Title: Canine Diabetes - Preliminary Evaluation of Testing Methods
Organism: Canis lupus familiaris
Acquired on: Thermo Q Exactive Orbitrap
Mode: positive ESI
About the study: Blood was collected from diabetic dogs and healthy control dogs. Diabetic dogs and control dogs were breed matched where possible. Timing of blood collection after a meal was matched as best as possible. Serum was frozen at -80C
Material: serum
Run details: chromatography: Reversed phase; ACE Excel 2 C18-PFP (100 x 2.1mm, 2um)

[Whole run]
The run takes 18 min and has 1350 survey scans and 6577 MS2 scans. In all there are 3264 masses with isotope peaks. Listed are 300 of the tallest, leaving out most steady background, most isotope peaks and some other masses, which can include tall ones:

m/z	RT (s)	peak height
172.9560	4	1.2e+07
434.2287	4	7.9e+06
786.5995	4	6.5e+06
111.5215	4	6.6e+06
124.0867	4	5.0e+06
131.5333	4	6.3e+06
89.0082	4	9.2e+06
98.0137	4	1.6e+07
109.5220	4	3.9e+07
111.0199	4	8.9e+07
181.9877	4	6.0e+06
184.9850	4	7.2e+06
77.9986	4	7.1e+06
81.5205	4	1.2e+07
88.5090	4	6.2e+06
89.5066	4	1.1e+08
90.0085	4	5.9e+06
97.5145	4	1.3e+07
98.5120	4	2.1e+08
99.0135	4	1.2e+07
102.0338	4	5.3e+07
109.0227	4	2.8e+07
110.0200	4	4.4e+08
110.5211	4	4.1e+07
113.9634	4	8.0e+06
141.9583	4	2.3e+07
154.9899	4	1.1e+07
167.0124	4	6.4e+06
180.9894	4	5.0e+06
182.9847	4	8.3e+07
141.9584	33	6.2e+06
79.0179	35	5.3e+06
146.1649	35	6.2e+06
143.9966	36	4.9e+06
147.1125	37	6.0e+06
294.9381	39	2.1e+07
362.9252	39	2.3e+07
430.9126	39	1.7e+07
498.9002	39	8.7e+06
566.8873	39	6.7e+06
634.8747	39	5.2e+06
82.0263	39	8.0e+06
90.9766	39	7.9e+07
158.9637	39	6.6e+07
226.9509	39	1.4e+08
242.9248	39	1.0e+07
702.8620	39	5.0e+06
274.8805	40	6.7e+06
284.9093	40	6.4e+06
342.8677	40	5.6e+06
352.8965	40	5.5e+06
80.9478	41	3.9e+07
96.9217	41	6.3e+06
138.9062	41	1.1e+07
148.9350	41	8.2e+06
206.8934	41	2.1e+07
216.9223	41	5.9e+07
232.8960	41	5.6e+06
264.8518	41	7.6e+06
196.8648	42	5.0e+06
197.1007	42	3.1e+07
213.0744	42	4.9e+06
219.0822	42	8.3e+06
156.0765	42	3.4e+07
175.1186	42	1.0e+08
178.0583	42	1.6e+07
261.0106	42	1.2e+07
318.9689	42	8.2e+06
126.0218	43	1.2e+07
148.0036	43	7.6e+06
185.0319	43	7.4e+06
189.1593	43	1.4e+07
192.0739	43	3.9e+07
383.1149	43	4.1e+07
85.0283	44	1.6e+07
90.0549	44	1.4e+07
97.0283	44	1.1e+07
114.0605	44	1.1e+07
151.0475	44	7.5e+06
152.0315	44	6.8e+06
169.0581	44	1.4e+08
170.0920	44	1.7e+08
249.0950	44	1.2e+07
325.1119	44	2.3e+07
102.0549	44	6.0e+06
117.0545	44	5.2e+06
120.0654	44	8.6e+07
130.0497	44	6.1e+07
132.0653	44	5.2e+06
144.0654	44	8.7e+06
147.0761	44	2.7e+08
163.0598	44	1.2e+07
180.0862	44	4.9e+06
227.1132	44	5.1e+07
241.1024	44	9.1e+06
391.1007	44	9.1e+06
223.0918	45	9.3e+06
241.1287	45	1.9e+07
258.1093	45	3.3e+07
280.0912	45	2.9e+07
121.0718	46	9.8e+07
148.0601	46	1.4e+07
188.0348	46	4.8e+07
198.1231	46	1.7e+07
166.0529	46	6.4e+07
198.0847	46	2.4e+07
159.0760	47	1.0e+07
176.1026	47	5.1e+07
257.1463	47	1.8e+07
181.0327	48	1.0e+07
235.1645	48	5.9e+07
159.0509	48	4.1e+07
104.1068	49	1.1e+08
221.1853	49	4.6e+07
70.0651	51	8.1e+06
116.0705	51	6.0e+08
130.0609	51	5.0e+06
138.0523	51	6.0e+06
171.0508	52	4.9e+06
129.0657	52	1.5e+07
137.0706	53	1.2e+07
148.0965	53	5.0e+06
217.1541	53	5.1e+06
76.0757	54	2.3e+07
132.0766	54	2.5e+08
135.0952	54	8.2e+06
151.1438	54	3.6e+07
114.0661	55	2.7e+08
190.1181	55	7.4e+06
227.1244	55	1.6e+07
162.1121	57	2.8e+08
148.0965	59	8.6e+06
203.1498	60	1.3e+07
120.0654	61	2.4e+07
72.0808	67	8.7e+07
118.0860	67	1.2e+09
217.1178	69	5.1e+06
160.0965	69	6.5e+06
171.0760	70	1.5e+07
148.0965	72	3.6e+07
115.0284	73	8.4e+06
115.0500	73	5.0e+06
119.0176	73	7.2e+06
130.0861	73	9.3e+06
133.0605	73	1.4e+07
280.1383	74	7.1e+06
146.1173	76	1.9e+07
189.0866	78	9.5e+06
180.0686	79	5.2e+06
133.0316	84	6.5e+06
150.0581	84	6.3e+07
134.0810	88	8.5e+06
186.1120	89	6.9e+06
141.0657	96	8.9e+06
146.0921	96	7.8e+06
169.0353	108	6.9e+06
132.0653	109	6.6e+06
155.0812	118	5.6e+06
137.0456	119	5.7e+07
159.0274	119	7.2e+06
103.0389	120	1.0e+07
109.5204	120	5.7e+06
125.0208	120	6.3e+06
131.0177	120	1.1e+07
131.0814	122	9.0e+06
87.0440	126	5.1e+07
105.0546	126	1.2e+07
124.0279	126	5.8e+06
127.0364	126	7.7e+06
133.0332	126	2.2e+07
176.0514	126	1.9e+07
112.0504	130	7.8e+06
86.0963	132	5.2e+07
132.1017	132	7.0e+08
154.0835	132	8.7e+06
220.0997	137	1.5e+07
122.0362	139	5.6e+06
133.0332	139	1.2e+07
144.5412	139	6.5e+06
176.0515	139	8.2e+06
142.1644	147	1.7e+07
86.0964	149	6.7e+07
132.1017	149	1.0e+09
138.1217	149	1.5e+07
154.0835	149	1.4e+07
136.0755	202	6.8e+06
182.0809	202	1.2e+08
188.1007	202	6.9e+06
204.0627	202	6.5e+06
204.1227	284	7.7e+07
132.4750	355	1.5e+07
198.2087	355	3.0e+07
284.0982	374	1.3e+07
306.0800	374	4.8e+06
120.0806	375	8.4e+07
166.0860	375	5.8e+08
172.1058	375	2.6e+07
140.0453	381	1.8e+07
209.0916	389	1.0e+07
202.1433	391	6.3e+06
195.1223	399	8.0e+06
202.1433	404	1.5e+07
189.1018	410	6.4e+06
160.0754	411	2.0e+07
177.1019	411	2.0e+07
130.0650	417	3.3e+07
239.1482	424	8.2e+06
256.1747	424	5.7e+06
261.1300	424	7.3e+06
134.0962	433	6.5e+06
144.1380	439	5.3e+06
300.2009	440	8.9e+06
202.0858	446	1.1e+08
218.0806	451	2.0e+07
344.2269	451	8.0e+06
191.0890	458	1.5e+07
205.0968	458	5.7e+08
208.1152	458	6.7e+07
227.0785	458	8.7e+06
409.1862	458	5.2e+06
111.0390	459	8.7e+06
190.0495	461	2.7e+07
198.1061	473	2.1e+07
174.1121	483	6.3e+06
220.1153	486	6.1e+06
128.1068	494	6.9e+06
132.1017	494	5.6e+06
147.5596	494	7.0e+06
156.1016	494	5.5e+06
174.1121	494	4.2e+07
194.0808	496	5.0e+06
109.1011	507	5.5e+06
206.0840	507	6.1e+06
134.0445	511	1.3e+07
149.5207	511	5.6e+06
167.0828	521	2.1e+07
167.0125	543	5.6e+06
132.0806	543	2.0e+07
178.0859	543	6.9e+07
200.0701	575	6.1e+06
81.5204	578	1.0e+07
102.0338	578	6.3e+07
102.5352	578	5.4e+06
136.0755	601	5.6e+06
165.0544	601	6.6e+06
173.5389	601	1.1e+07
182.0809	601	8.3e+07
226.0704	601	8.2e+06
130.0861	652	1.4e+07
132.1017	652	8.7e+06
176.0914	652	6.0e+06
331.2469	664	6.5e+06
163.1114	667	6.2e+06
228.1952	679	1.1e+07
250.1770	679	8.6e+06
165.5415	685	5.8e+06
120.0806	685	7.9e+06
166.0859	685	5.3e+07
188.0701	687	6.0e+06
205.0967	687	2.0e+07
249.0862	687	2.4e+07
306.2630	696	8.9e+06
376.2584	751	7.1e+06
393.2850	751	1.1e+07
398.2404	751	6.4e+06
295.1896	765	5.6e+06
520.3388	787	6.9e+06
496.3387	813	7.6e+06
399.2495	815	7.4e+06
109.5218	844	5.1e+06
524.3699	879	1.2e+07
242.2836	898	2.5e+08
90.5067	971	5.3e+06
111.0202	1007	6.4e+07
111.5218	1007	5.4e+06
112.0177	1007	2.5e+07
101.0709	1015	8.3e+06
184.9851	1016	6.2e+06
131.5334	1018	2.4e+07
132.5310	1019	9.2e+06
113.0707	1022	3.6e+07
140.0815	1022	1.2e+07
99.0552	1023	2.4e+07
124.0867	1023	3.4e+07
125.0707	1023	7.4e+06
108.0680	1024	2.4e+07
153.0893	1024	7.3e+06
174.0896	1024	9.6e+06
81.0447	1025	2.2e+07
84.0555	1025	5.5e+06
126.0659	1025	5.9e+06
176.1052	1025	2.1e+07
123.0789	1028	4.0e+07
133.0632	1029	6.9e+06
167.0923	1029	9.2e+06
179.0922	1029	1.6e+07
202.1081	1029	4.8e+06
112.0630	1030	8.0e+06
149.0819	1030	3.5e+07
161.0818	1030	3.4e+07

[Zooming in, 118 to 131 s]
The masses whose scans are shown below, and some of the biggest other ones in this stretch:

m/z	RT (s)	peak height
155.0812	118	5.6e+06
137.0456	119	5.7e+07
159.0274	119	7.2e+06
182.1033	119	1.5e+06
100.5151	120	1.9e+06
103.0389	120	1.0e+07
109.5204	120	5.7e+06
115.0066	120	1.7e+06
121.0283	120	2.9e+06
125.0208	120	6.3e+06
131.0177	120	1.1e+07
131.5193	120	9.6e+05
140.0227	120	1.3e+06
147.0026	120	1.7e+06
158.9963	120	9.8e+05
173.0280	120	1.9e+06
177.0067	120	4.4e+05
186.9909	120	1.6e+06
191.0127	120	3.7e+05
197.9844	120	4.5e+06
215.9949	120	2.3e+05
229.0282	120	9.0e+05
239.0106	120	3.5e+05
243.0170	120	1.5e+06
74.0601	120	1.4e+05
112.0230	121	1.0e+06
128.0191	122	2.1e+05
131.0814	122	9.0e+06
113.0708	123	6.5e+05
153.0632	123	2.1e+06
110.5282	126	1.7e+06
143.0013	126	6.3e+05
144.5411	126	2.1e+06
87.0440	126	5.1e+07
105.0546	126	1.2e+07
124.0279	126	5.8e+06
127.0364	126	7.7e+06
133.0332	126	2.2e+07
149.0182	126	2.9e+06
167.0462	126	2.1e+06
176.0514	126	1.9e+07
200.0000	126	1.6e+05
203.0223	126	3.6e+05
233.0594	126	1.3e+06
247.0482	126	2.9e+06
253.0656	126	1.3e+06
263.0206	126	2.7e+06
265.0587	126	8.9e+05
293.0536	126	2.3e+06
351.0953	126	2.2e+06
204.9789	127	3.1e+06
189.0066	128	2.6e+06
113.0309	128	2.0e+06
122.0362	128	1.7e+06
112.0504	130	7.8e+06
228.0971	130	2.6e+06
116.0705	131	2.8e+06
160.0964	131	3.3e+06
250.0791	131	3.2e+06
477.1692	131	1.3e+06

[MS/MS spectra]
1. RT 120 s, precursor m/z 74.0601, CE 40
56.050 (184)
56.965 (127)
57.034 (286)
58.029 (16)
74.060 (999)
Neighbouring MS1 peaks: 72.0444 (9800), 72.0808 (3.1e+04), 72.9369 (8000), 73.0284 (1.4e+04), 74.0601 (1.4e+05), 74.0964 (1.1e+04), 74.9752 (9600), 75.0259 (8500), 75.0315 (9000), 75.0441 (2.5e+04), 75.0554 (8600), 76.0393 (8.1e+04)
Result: Ion C3H8NO+, likely [M+H]+ of C3H7NO; structure open.
Fragment ions:
74.060 = precursor
58.029 = C2H4NO+ loss of CH4
57.034 = C3H5O+ loss of NH3
56.050 = C3H6N+ loss of H2O
Candidates for C3H7NO [M+H]+, with the chance of each:
Aminoacetone, CC(=O)CN 0.43
Propanamide, CCC(N)=O 0.04
3-Aminopropanal, NCCC=O 0.03
not listed 0.50

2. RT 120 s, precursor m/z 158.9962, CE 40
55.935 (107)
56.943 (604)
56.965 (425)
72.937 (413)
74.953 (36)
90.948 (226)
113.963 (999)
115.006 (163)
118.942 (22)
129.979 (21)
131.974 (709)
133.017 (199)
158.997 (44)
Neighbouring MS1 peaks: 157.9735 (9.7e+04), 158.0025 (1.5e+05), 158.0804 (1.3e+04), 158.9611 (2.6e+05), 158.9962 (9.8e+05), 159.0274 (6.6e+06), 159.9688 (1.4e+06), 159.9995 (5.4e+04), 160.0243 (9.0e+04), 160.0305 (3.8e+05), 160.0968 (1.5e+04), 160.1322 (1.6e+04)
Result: Reads as inorganic or metal-containing ion. The spectrum may be mixed.

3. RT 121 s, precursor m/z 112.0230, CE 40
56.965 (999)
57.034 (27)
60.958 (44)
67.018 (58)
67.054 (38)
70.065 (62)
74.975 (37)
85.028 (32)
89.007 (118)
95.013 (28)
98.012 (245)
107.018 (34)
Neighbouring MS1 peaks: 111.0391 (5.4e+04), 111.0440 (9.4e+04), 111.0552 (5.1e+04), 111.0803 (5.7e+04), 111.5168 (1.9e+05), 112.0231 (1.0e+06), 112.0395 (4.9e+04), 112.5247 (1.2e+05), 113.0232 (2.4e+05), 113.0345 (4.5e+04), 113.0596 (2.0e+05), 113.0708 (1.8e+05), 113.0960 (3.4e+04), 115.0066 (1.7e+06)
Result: Unknown.

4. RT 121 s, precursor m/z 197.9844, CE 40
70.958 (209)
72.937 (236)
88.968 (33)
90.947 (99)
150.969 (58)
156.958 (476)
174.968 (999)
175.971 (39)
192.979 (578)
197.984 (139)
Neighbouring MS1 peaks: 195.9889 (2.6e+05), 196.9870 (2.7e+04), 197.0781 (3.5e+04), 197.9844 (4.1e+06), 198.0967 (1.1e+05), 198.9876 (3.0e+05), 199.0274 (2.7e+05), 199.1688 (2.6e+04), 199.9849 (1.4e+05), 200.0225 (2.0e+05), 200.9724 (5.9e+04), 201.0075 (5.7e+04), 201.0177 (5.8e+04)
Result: Reads as inorganic or metal-containing ion.

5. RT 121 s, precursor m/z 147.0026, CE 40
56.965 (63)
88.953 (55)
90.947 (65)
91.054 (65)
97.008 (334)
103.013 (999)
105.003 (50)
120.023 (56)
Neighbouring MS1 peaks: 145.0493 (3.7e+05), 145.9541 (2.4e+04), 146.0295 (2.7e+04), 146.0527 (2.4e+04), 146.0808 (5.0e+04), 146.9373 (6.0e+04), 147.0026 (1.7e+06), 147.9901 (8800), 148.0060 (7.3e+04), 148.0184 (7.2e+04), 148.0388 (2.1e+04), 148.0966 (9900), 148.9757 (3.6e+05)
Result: Precursor loses CO2 to 103.013.

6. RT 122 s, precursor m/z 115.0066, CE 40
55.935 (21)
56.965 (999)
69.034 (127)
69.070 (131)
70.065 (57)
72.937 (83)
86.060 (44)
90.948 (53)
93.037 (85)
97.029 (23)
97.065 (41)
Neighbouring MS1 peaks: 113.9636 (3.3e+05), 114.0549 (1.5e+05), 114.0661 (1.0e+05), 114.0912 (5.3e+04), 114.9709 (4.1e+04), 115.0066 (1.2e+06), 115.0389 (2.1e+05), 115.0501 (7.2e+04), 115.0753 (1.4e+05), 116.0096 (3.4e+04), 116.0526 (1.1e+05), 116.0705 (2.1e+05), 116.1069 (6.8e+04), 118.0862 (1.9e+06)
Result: No annotation.

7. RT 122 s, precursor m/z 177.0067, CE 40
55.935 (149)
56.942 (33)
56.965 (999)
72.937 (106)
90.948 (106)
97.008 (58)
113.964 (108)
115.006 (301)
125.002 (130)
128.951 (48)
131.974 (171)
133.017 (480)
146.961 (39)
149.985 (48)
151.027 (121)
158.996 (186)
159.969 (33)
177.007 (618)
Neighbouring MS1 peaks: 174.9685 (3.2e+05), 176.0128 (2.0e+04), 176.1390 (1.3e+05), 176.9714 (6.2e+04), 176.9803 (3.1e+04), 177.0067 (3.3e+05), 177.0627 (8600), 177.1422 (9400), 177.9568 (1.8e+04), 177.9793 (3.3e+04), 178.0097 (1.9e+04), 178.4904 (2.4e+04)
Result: Precursor loses H2O to 158.996, CO2 to 133.017.

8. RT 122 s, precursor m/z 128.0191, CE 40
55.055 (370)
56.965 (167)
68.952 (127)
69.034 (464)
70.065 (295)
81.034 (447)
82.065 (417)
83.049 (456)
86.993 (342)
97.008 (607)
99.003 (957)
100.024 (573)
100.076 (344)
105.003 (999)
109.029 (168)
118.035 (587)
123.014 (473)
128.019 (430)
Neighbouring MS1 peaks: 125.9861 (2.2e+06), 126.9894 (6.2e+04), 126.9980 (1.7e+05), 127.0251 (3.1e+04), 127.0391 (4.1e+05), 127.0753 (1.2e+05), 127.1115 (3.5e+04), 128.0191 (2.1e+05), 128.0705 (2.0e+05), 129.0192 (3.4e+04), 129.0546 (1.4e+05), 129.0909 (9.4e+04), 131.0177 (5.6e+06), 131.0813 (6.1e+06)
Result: Reads as magnesium adduct ion (MgC3H6NO3+). The spectrum may be mixed.

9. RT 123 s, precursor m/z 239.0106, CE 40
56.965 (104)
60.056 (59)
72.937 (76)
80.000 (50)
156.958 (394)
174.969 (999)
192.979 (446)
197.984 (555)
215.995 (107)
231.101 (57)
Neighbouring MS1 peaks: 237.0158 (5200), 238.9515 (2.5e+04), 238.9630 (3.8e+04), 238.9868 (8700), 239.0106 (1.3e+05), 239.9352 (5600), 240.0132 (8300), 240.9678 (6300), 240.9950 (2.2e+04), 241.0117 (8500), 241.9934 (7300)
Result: Reads as inorganic or metal-containing ion.

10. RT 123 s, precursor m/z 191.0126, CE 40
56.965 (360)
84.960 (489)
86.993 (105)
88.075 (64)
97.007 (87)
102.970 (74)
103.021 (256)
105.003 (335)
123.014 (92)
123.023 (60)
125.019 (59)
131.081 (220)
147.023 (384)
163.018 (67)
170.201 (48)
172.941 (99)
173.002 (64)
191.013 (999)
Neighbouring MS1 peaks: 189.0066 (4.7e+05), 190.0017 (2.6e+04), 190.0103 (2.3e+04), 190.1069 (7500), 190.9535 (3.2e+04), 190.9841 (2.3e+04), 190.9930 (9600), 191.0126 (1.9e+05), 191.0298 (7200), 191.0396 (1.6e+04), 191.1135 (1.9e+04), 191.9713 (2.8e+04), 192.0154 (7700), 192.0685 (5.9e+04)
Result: Precursor loses H2O to 173.002, CO to 163.018, CO2 to 147.023.

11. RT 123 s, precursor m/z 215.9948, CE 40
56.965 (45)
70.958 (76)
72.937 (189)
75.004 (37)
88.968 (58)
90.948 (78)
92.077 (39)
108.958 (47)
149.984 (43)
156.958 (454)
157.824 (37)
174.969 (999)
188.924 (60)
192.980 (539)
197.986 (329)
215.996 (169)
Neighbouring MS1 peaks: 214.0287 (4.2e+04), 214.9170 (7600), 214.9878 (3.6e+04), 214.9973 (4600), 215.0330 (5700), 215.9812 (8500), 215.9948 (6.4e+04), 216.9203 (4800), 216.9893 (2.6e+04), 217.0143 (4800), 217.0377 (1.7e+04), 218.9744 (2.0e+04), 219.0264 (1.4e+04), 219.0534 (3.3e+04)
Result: Reads as inorganic or metal-containing ion.

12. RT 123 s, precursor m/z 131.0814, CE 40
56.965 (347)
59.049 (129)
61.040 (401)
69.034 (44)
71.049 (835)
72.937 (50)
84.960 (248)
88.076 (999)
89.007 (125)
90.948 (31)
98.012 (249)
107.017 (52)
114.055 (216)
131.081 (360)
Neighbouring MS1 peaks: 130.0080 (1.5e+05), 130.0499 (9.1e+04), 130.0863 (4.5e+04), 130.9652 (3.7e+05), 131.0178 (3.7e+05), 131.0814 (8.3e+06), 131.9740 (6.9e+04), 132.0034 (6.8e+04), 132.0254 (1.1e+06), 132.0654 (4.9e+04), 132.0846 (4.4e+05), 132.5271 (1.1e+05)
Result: Ion C5H11N2O2+, likely [M+H]+ of C5H10N2O2; structure open.
Fragment ions:
131.081 = precursor
114.055 = C5H8NO2+ loss of NH3
88.076 = C4H10NO+ loss of HNCO
71.049 = C4H7O+ loss of CH4N2O
69.034 = C4H5O+ loss of CH6N2O
59.049 = C3H7O+ loss of C2H4N2O
Candidates for C5H10N2O2 [M+H]+, with the chance of each:
3-oxobutylurea, CC(=O)CCNC(N)=O 0.23
4-oxobutan-2-ylurea, CC(CC=O)NC(N)=O 0.07
4-oxobutylurea, NC(=O)NCCCC=O 0.04
not listed 0.66

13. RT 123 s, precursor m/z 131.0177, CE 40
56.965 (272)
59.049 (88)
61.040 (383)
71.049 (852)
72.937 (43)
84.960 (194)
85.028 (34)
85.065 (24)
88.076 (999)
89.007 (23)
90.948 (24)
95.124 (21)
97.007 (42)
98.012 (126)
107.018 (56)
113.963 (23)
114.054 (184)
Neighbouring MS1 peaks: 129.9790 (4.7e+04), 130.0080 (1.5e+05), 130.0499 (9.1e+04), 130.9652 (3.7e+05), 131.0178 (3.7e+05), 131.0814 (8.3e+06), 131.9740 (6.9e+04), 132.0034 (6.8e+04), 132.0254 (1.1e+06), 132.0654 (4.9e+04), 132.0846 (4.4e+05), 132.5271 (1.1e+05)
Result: Unknown. The spectrum may be mixed.

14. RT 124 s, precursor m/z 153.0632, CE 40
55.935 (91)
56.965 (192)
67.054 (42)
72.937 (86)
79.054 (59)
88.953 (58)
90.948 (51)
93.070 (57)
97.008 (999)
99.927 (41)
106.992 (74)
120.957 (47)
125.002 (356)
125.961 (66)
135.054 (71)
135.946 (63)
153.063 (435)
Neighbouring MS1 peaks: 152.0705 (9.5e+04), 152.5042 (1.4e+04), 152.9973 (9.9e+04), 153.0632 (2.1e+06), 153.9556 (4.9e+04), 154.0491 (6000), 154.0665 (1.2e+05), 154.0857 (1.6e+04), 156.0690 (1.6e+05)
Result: Comes out with scan 12, and the two masses fit one molecule, C5H10N2O2, as [M+H]+ there and [M+Na]+ here. The ion is then C5H10N2NaO2+.

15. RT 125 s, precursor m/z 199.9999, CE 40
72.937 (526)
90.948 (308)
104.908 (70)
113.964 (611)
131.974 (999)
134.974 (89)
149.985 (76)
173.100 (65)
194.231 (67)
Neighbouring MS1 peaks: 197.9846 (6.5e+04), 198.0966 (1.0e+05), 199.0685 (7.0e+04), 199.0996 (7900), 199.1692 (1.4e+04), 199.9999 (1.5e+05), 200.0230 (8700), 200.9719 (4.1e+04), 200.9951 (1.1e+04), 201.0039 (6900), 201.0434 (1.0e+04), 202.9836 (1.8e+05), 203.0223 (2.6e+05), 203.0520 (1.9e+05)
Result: Reads as inorganic or metal-containing ion.

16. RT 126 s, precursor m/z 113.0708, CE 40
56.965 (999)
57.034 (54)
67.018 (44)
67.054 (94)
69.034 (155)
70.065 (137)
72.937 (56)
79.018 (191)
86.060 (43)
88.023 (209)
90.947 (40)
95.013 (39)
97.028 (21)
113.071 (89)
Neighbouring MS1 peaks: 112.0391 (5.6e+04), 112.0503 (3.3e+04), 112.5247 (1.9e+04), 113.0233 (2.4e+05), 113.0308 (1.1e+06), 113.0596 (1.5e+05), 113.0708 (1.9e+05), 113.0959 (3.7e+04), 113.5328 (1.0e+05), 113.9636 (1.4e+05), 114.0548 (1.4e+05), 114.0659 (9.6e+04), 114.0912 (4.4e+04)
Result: Ion C5H9N2O+, likely [M+H]+ of C5H8N2O; structure open. Much of the strong signal is not assigned to this ion. The spectrum may be mixed.

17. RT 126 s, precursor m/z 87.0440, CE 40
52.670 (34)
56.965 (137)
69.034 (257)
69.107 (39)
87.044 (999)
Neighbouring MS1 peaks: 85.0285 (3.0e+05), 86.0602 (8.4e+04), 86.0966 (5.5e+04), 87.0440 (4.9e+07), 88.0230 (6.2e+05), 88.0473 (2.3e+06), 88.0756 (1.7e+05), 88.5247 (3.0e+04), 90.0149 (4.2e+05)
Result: Ion C4H7O2+, likely [M+H-H2O]+ of C4H8O3; structure open. This ion alone may not settle the call.
Fragment ions:
87.044 = precursor
69.034 = C4H5O+ loss of H2O

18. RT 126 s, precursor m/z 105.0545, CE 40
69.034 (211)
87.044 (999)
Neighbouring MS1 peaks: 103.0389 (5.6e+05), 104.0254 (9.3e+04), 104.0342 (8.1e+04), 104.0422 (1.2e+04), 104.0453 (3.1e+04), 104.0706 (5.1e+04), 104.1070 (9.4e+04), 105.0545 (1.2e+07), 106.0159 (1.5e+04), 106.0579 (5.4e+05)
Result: Ion C4H9O3+, likely [M+H]+ of C4H8O3; structure open.
Fragment ions:
87.044 = C4H7O2+ loss of H2O
69.034 = C4H5O+ loss of 2 H2O
Candidates for C4H8O3 [M+H]+, with the chance of each:
4-Hydroxybutyric acid, O=C(O)CCCO 0.11
not listed 0.89

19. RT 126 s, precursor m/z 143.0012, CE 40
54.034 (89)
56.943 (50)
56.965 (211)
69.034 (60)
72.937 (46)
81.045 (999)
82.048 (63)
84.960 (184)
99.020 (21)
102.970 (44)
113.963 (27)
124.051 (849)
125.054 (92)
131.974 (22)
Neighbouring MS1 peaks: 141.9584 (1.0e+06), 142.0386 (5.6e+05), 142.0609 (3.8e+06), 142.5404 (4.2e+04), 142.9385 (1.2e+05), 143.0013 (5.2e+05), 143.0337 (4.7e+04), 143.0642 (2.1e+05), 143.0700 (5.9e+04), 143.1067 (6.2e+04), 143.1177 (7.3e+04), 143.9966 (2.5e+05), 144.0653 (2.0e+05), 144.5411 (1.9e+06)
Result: Unassigned. The spectrum may be mixed.

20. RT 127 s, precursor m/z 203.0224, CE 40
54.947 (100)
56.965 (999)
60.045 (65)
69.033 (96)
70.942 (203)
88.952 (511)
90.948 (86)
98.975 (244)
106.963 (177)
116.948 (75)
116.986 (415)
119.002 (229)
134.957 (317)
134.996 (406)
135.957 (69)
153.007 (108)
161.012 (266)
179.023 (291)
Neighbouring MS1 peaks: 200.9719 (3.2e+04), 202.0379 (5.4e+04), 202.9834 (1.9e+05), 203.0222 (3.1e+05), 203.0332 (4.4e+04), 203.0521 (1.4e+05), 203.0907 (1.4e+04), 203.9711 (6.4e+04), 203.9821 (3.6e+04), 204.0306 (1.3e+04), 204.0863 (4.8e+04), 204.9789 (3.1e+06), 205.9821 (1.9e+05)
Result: Reads as inorganic or metal-containing ion. The spectrum may be mixed.

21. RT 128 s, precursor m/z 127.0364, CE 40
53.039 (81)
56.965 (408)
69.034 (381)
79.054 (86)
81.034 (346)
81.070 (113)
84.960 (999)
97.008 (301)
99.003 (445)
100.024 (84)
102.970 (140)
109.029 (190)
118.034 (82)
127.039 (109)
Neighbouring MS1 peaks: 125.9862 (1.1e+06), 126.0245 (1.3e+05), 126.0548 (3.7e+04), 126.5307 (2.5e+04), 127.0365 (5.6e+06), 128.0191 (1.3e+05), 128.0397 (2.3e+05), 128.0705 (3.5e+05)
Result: Appears at about the same time as scan 18, and together they fit one molecule, C4H8O3, as [M+H]+ there and [M+Na]+ here. The ion is then C4H8NaO3+.

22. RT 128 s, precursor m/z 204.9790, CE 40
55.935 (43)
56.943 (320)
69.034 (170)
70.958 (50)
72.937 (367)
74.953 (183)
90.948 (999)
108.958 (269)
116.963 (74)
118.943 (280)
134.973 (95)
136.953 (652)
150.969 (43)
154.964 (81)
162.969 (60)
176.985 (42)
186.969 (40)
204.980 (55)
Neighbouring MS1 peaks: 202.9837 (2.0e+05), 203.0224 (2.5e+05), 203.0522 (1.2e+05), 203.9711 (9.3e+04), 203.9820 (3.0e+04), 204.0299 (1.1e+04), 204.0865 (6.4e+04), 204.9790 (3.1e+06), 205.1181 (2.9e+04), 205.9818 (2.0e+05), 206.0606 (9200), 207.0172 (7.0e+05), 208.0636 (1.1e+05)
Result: Reads as inorganic or metal-containing ion.

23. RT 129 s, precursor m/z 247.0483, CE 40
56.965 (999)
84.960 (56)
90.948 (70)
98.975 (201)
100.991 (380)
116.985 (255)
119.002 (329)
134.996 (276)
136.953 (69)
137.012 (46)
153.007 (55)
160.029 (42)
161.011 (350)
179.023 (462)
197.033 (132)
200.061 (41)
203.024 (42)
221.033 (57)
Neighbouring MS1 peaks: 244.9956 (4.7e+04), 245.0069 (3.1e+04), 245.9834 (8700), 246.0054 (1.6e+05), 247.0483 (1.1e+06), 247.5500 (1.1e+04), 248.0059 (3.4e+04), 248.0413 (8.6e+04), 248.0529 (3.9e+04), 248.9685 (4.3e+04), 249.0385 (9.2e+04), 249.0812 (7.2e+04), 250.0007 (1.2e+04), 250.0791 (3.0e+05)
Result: Reads as calcium adduct ion (CaC8H15O6+).

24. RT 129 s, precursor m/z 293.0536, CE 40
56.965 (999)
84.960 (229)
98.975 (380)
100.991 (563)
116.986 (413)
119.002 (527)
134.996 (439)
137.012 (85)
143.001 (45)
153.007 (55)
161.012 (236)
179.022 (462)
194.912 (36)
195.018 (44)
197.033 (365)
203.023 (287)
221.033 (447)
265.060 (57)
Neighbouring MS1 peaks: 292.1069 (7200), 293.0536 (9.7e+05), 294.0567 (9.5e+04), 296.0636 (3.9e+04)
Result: Reads as calcium adduct ion (CaC9H17O8+).

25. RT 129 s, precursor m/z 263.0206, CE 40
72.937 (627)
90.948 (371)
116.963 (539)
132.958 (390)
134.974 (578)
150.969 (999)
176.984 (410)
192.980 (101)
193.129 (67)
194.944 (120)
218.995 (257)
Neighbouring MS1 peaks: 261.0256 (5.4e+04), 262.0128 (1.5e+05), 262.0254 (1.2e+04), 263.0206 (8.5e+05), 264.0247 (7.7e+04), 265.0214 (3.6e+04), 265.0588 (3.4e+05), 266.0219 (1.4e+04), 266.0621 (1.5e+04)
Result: Reads as inorganic or metal-containing ion.

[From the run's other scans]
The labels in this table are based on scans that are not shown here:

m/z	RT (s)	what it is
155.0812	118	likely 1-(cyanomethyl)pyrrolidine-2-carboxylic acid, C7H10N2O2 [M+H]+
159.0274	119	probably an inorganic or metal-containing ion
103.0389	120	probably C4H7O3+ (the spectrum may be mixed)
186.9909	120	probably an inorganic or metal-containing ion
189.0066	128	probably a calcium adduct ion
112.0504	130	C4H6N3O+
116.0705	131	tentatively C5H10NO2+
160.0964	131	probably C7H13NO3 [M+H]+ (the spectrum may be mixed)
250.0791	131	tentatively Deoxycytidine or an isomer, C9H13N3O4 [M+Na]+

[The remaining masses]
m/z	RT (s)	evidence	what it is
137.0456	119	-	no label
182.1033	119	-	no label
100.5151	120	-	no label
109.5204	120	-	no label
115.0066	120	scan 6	no label
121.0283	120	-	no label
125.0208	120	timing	probably [M+Na]+ of the molecule that gives 103.0389 (C4H6O3)
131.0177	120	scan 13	no label
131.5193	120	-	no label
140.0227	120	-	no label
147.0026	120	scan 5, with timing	probably [M+2Na-H]+ of the molecule that gives 103.0389 (C4H6O3)
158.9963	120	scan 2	probably an inorganic or metal-containing ion
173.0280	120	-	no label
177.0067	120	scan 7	no label
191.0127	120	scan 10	no label
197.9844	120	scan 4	probably an inorganic or metal-containing ion
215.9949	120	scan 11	probably an inorganic or metal-containing ion
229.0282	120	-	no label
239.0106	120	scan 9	probably an inorganic or metal-containing ion
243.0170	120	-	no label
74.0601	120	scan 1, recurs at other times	probably C3H7NO [M+H]+ (perhaps background, or a peak's tail)
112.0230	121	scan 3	no label
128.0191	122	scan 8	probably a magnesium adduct ion
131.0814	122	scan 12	probably C5H10N2O2 [M+H]+
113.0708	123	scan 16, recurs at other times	probably C5H8N2O [M+H]+ (the spectrum may be mixed) (perhaps background, or a peak's tail)
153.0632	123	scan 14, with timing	probably [M+Na]+ of the molecule that gives 131.0814 (C5H10N2O2)
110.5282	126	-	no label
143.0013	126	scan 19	no label
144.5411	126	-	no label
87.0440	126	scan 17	probably C4H8O3 [M+H-H2O]+
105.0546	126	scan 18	probably C4H8O3 [M+H]+
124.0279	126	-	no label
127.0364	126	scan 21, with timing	probably [M+Na]+ of the molecule that gives 105.0546 (C4H8O3)
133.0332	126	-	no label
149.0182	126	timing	probably [M+2Na-H]+ of the molecule that gives 105.0546 (C4H8O3)
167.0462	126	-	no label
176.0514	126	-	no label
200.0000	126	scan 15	probably an inorganic or metal-containing ion
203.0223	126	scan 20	probably an inorganic or metal-containing ion
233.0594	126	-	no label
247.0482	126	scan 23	probably a calcium adduct ion
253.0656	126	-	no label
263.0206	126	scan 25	probably an inorganic or metal-containing ion
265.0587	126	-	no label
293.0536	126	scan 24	probably a calcium adduct ion
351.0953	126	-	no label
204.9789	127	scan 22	probably an inorganic or metal-containing ion
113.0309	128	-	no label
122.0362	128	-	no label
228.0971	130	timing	probably [M+H]+ of the molecule that gives 250.0791 (tentatively Deoxycytidine or an isomer)
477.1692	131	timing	probably [2M+Na]+ of the molecule that gives 250.0791 (tentatively Deoxycytidine or an isomer)

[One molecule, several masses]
- At 120 s, 3 masses probably come from one molecule, C4H6O3: 103.0389 [M+H]+, 125.0208 [M+Na]+ and 147.0026 [M+2Na-H]+.
- At 122 s, 2 masses probably come from one molecule, C5H10N2O2: 131.0814 [M+H]+ and 153.0632 [M+Na]+.
- At 126 s, 3 masses probably come from one molecule, C4H8O3: 105.0546 [M+H]+, 127.0364 [M+Na]+ and 149.0182 [M+2Na-H]+.
- At 131 s, 3 masses probably come from one molecule, tentatively Deoxycytidine or an isomer (C9H13N3O4): 250.0791 [M+Na]+, 228.0971 [M+H]+ and 477.1692 [2M+Na]+.